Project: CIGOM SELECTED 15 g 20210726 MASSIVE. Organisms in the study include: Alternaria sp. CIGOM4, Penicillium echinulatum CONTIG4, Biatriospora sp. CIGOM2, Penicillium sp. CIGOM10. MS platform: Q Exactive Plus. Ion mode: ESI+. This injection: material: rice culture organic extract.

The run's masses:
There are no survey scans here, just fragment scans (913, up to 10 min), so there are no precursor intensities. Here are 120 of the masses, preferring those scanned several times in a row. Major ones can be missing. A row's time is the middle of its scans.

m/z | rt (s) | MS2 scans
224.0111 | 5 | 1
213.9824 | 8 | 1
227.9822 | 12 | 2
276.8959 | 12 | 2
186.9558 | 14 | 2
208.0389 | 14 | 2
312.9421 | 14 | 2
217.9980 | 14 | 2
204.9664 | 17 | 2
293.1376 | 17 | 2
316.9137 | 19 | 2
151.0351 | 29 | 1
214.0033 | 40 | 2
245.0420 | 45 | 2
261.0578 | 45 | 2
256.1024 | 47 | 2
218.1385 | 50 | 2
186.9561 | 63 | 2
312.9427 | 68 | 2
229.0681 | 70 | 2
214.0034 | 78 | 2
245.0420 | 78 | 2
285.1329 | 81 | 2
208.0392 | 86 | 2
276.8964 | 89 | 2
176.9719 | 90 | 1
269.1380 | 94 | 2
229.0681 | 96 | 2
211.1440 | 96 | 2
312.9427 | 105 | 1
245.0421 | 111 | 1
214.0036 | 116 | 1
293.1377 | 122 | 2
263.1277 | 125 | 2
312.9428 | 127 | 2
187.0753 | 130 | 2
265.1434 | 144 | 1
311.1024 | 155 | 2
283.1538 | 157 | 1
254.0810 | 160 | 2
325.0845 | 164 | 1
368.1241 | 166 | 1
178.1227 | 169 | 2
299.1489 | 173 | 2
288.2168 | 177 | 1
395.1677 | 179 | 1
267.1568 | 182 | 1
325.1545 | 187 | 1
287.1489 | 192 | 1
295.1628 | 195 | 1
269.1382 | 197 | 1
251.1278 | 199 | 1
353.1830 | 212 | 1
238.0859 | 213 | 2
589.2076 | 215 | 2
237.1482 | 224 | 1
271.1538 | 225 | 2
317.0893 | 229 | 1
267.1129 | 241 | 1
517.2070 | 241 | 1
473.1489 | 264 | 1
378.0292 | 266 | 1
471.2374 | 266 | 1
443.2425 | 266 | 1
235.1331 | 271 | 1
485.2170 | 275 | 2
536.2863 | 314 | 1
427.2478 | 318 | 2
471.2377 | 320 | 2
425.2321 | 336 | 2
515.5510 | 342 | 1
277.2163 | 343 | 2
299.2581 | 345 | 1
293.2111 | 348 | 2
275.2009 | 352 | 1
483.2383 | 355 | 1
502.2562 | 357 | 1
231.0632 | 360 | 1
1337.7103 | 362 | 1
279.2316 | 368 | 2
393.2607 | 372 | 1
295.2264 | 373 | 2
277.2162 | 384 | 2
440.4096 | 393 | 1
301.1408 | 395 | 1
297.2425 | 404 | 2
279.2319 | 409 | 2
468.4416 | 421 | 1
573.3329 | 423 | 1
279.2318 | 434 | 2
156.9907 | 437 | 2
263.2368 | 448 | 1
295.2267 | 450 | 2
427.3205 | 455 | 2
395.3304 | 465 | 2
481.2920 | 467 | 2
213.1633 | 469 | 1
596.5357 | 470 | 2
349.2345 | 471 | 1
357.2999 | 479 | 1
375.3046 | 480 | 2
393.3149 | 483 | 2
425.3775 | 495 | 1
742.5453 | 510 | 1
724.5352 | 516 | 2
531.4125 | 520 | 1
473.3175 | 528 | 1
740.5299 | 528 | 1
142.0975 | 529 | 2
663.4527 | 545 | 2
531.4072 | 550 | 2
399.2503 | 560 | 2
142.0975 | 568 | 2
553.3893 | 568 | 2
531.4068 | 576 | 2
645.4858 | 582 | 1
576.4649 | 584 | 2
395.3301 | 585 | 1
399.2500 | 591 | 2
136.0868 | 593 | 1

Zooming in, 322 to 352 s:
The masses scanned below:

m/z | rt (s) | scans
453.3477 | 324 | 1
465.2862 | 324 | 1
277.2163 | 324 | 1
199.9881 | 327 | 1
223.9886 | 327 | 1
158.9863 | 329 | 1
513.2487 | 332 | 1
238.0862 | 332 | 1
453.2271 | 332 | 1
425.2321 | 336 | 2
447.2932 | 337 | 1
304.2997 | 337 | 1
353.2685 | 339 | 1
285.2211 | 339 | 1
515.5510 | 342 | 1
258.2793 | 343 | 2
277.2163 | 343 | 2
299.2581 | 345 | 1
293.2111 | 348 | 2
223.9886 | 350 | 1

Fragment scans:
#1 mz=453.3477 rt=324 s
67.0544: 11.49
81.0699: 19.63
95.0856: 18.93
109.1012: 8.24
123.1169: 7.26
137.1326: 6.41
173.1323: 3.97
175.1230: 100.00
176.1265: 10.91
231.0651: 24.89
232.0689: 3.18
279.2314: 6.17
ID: Tentative composition C29H45N2O2+. Confidence 0.82.
Peak assignments: 67.0544 = C5H7+; 81.0699 = C6H9+; 95.0856 = C7H11+; 109.1012 = C8H13+; 123.1169 = C9H15+; 137.1326 = C10H17+; 175.1230 = C11H15N2+; 279.2314 = C18H31O2+

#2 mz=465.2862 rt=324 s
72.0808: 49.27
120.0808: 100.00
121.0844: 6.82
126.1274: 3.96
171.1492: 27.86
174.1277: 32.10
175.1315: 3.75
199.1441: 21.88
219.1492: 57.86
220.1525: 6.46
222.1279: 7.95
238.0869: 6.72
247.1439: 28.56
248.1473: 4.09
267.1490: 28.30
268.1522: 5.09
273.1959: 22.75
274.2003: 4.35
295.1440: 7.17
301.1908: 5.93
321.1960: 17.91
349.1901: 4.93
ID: Formula candidates: C27H37N4O3+ 0.69. The first would be C27H36N4O3 as [M+H]+. Assuming C27H37N4O3+: assigned product ions: 349.1901 C22H25N2O2+, 321.1960 C21H25N2O+, 301.1908 C18H25N2O2+, 295.1440 C18H19N2O2+, 273.1959 C17H25N2O+, 267.1490 C17H19N2O+, 247.1439 C14H19N2O2+, 238.0869 C15H12NO2+, 222.1279 C16H16N+, 219.1492 C13H19N2O+, 199.1441 C10H19N2O2+, 174.1277 C12H16N+, 171.1492 C9H19N2O+, 120.0808 C8H10N+, 72.0808 C4H10N+. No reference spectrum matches.

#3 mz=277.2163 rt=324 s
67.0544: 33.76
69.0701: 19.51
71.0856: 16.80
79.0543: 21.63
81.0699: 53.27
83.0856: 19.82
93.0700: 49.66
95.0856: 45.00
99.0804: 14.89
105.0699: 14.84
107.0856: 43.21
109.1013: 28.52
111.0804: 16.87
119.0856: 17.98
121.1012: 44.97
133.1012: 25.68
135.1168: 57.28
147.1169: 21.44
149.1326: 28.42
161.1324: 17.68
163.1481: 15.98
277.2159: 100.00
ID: Ion formula C18H29O2+; adduct and structure open. Confidence 1.00.
Peak assignments: 67.0544 = C5H7+; 69.0701 = C5H9+; 71.0856 = C5H11+; 79.0543 = C6H7+; 81.0699 = C6H9+; 83.0856 = C6H11+; 93.0700 = C7H9+; 95.0856 = C7H11+; 99.0804 = C6H11O+; 105.0699 = C8H9+; 107.0856 = C8H11+; 109.1013 = C8H13+; 111.0804 = C7H11O+; 119.0856 = C9H11+; 121.1012 = C9H13+; 133.1012 = C10H13+; 135.1168 = C10H15+; 147.1169 = C11H15+; 149.1326 = C11H17+; 161.1324 = C12H17+; 163.1481 = C12H19+; 277.2159 = precursor

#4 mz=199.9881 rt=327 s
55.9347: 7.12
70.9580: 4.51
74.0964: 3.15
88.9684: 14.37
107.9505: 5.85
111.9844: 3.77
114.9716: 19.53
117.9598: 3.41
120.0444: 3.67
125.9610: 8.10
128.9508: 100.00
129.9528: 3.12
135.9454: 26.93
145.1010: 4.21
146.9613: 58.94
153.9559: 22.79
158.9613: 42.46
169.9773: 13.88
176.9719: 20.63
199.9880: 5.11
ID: Likely inorganic or metal-containing ion. Confidence 0.80.

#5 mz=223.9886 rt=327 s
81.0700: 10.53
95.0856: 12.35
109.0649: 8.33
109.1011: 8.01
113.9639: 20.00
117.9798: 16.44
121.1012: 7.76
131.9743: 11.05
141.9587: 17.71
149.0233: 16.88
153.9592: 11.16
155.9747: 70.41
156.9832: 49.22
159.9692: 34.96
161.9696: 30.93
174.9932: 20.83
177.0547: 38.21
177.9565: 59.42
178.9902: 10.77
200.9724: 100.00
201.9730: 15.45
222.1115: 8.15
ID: Formula: undetermined. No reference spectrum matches.

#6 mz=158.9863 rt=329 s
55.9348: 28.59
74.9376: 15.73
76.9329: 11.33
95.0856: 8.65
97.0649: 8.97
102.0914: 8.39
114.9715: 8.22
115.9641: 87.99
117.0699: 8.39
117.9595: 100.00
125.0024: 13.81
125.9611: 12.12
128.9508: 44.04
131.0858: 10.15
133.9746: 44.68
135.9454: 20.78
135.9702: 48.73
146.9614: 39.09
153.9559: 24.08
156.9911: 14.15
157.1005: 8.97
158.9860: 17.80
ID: Likely inorganic or metal-containing ion. Confidence 0.80.

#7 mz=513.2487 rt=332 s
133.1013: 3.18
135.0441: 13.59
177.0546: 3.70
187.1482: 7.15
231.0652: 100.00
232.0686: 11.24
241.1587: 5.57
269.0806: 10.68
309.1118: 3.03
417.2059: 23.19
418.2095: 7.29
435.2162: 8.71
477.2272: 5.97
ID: Ion C29H37O8+, likely [M+H]+ of C29H36O8; structure open. Confidence 0.99. Class: Naphthopyrans.
Chance of each structure for C29H36O8 [M+H]+: Arisugacin D, COc1ccc(-c2cc3c(c(=O)o2)CC2(O)C(C)(CCC4(O)C(C)(C)C(OC(C)=O)CCC24C)O3)cc1, p=21%; none of these, p=79%
Peak assignments: 135.0441 = C8H7O2+; 187.1482 = C14H19+; 231.0652 = C13H11O4+; 241.1587 = C17H21O+; 269.0806 = C16H13O4+; 417.2059 = C27H29O4+; 435.2162 = C27H31O5+ (C2H6O3 lost); 477.2272 = C29H33O6+ (2 H2O lost)

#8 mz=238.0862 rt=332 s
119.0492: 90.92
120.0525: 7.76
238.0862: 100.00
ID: Tentative composition C15H12NO2+. Confidence 0.73.
Peak assignments: 119.0492 = C8H7O+; 238.0862 = precursor

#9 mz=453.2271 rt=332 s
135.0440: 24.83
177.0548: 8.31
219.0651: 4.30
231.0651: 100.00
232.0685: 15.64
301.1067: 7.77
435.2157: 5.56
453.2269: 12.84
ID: Ion C27H33O6+, likely [M+H]+ of C27H32O6; structure open. Confidence 0.95. Class: Naphthopyrans.
Chance of each structure for C27H32O6 [M+H]+: COc1ccc(-c2cc3c(c(=O)o2)CC2(O)C(C)(CCC4C(C)(C)C(=O)CCC42C)O3)cc1, p=6%; Arisugacin C, COc1ccc(-c2cc3c(c(=O)o2)CC2C(C)(CCC4(O)C(C)(C)C(=O)CCC24C)O3)cc1, p=5%; COc1ccc(-c2cc3c(c(=O)o2)C=C2C(C)(CCC4(O)C(C)(C)CCC(O)C24C)O3)cc1, p=4%; none of these, p=85%
Peak assignments: 135.0440 = C8H7O2+; 177.0548 = C10H9O3+; 219.0651 = C12H11O4+; 231.0651 = C13H11O4+; 301.1067 = C17H17O5+; 435.2157 = C27H31O5+ (H2O lost); 453.2269 = precursor

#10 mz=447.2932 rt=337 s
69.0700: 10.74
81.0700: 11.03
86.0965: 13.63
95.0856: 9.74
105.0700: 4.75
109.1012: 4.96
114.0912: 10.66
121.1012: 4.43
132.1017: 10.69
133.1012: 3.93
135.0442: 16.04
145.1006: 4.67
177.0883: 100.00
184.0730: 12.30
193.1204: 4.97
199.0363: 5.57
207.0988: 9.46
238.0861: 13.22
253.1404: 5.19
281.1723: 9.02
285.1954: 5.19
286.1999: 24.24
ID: Low-mass fragments fit 132.1017 C6H14NO2+, 114.0912 C6H12NO+, 95.0856 C7H11+, 86.0965 C5H12N+, 81.0700 C6H9+, 69.0700 C5H9+. Formula: undetermined. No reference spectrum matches.

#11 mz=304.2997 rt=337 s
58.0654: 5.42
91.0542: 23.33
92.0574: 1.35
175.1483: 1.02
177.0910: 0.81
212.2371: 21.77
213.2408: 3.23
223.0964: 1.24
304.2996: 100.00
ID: [M]+ of C21H38N: Benzododecinium, CCCCCCCCCCCC[N+](C)(C)Cc1ccccc1, or an isomer much like it. Confidence 0.93. Class: Benzene and substituted derivatives.
Chance of each structure for C21H38N [M]+: Benzododecinium, CCCCCCCCCCCC[N+](C)(C)Cc1ccccc1, p=47%; none of these, p=53%
Peak assignments: 58.0654 = C3H8N+; 91.0542 = C7H7+; 175.1483 = C13H19+; 212.2371 = C14H30N+ (C7H8 lost); 304.2996 = precursor

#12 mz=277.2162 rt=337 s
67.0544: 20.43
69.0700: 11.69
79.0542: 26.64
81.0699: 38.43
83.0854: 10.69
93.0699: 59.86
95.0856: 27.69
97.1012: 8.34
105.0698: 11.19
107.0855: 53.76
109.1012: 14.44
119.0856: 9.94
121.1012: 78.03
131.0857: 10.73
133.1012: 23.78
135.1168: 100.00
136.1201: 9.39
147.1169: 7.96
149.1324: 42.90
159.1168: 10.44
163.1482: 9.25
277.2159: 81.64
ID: Ion formula C18H29O2+; adduct and structure open. Confidence 1.00.
Peak assignments: 67.0544 = C5H7+; 69.0700 = C5H9+; 79.0542 = C6H7+; 81.0699 = C6H9+; 83.0854 = C6H11+; 93.0699 = C7H9+; 95.0856 = C7H11+; 97.1012 = C7H13+; 105.0698 = C8H9+; 107.0855 = C8H11+; 109.1012 = C8H13+; 119.0856 = C9H11+; 121.1012 = C9H13+; 131.0857 = C10H11+; 133.1012 = C10H13+; 135.1168 = C10H15+; 147.1169 = C11H15+; 149.1324 = C11H17+; 159.1168 = C12H15+; 163.1482 = C12H19+; 277.2159 = precursor

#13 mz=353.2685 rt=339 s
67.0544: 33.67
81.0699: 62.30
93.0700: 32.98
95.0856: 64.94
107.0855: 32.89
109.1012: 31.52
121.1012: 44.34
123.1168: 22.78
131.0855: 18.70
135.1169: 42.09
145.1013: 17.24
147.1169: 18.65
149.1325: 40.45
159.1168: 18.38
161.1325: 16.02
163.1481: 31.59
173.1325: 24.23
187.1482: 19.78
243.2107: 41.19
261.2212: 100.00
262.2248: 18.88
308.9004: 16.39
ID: Lipid MG 18:3 (C21H36O4, [M+H]+); chains and positions are not fixed. Confidence 0.93.
Peak assignments: 67.0544 = C5H7+; 81.0699 = C6H9+; 93.0700 = C7H9+; 95.0856 = C7H11+; 107.0855 = C8H11+; 109.1012 = C8H13+; 121.1012 = C9H13+; 123.1168 = C9H15+; 131.0855 = C10H11+; 135.1169 = C10H15+; 145.1013 = C11H13+; 147.1169 = C11H15+; 149.1325 = C11H17+; 159.1168 = C12H15+; 161.1325 = C12H17+; 163.1481 = C12H19+; 173.1325 = C13H17+; 187.1482 = C14H19+; 243.2107 = C18H27+; 261.2212 = C18H29O+ (C3H8O3 lost)

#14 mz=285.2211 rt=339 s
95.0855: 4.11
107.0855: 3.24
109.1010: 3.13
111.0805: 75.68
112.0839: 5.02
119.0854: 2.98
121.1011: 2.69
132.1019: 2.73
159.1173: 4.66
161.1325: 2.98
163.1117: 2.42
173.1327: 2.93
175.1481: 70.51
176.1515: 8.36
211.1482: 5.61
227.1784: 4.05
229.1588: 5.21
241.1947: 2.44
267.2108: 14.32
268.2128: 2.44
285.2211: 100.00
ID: Ion formula C20H29O+; adduct and structure open. Confidence 1.00.
Peak assignments: 95.0855 = C7H11+; 107.0855 = C8H11+; 109.1010 = C8H13+; 111.0805 = C7H11O+; 159.1173 = C12H15+; 175.1481 = C13H19+; 211.1482 = C16H19+ (C4H10O lost); 229.1588 = C16H21O+ (C4H8 lost); 267.2108 = C20H27+ (H2O lost); 285.2211 = precursor

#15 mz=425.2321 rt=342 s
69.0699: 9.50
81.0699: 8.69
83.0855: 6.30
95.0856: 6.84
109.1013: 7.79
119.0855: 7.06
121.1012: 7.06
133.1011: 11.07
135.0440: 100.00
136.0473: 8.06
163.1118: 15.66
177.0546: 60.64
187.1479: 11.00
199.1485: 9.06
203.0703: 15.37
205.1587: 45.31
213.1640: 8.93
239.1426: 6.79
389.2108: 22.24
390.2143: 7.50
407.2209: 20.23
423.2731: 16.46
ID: Ion formula C26H33O5+; adduct and structure open. Confidence 0.98.
Peak assignments: 69.0699 = C5H9+; 81.0699 = C6H9+; 83.0855 = C6H11+; 95.0856 = C7H11+; 109.1013 = C8H13+; 119.0855 = C9H11+; 121.1012 = C9H13+; 133.1011 = C10H13+; 135.0440 = C8H7O2+; 163.1118 = C11H15O+; 177.0546 = C10H9O3+; 187.1479 = C14H19+; 199.1485 = C15H19+; 203.0703 = C12H11O3+; 205.1587 = C14H21O+; 213.1640 = C16H21+; 239.1426 = C17H19O+; 389.2108 = C26H29O3+ (2 H2O lost); 407.2209 = C26H31O4+ (H2O lost)

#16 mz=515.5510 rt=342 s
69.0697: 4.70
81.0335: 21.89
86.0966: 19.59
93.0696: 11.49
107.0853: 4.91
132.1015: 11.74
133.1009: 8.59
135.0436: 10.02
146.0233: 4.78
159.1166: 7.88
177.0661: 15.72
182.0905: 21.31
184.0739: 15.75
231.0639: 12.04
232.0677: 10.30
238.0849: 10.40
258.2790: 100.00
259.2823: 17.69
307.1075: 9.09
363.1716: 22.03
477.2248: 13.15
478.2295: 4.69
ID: The ion at 258.2790 would be the monomer if this is a proton-bound dimer. Low-mass fragments fit 159.1166 C12H15+, 133.1009 C10H13+, 132.1015 C6H14NO2+, 93.0696 C7H9+, 86.0966 C5H12N+, 81.0335 C5H5O+. Formula: undetermined. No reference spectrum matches.

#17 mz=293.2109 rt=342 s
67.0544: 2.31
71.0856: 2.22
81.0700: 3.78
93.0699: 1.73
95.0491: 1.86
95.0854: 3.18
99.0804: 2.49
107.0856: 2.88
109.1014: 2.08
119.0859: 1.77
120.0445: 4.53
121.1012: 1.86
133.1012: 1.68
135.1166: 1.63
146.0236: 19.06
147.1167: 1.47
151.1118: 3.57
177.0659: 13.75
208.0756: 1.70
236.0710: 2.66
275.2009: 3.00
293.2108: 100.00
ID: Ion formula C18H29O3+; adduct and structure open.

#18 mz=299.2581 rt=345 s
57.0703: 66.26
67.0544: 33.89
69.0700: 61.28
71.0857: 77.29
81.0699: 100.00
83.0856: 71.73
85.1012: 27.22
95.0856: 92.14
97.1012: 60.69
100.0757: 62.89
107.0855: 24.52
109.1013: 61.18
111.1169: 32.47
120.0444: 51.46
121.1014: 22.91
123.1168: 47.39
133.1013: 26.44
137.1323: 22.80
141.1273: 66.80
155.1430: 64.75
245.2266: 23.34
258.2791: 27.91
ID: Ion C18H35O3+, likely [M+H]+ of C18H34O3; structure open. Confidence 0.83. Class: Fatty Acyls.
Peak assignments: 57.0703 = C4H9+; 67.0544 = C5H7+; 69.0700 = C5H9+; 71.0857 = C5H11+; 81.0699 = C6H9+; 83.0856 = C6H11+; 85.1012 = C6H13+; 95.0856 = C7H11+; 97.1012 = C7H13+; 107.0855 = C8H11+; 109.1013 = C8H13+; 111.1169 = C8H15+; 121.1014 = C9H13+; 123.1168 = C9H15+; 133.1013 = C10H13+; 137.1323 = C10H17+; 141.1273 = C9H17O+; 155.1430 = C10H19O+; 245.2266 = C18H29+ (3 H2O lost)

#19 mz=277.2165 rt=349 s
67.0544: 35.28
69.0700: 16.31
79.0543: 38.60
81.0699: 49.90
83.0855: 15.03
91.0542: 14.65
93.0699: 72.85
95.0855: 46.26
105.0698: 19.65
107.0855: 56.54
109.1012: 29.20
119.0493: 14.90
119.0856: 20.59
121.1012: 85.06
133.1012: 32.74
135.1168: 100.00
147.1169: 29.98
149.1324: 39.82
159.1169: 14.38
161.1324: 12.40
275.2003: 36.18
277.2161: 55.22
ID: Ion formula C18H29O2+; adduct and structure open. Confidence 1.00.
Peak assignments: 67.0544 = C5H7+; 69.0700 = C5H9+; 79.0543 = C6H7+; 81.0699 = C6H9+; 83.0855 = C6H11+; 91.0542 = C7H7+; 93.0699 = C7H9+; 95.0855 = C7H11+; 105.0698 = C8H9+; 107.0855 = C8H11+; 109.1012 = C8H13+; 119.0493 = C8H7O+; 119.0856 = C9H11+; 121.1012 = C9H13+; 133.1012 = C10H13+; 135.1168 = C10H15+; 147.1169 = C11H15+; 149.1324 = C11H17+; 159.1169 = C12H15+; 161.1324 = C12H17+; 277.2161 = precursor

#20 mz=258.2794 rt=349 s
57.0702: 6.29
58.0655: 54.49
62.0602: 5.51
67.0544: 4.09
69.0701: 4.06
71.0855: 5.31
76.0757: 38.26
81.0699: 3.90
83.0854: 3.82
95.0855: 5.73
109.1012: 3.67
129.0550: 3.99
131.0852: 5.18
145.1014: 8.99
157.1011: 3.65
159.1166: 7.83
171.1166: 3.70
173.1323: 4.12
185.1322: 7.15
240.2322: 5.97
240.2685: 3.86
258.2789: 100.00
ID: Tentative composition C16H36NO+. Confidence 0.59.
Peak assignments: 57.0702 = C4H9+; 58.0655 = C3H8N+; 62.0602 = C2H8NO+; 67.0544 = C5H7+; 69.0701 = C5H9+; 71.0855 = C5H11+; 76.0757 = C3H10NO+; 81.0699 = C6H9+; 83.0854 = C6H11+; 95.0855 = C7H11+; 109.1012 = C8H13+; 240.2685 = C16H34N+ (H2O lost); 258.2789 = precursor

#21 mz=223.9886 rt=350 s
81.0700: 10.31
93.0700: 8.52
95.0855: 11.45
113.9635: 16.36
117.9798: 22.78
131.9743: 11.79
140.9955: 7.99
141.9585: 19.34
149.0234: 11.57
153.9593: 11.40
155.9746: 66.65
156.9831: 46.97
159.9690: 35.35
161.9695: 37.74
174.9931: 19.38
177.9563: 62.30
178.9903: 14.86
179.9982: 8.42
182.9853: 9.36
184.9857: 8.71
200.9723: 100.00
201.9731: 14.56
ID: Likely inorganic or metal-containing ion. Confidence 0.80.

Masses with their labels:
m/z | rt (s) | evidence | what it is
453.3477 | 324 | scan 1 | tentatively C29H45N2O2+
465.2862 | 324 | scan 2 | unassigned
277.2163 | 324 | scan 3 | C18H29O2+
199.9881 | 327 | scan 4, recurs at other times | probably an inorganic or metal-containing ion (perhaps background, or a peak's tail)
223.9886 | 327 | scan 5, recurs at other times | unassigned (perhaps background, or a peak's tail)
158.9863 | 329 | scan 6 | probably an inorganic or metal-containing ion
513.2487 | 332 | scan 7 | probably C29H36O8 [M+H]+
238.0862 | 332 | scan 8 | tentatively C15H12NO2+
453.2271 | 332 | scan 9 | probably C27H32O6 [M+H]+
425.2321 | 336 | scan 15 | C26H33O5+
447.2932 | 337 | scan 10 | unassigned
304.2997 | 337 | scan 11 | Benzododecinium or an isomer, C21H38N [M]+, usually a lab contaminant
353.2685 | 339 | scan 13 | MG 18:3, C21H36O4 [M+H]+
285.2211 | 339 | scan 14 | C20H29O+
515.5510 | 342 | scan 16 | unassigned
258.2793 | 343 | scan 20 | tentatively C16H36NO+
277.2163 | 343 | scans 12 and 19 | C18H29O2+
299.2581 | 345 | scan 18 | probably C18H34O3 [M+H]+
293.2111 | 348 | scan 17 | probably C18H29O3+
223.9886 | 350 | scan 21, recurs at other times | probably an inorganic or metal-containing ion (perhaps background, or a peak's tail)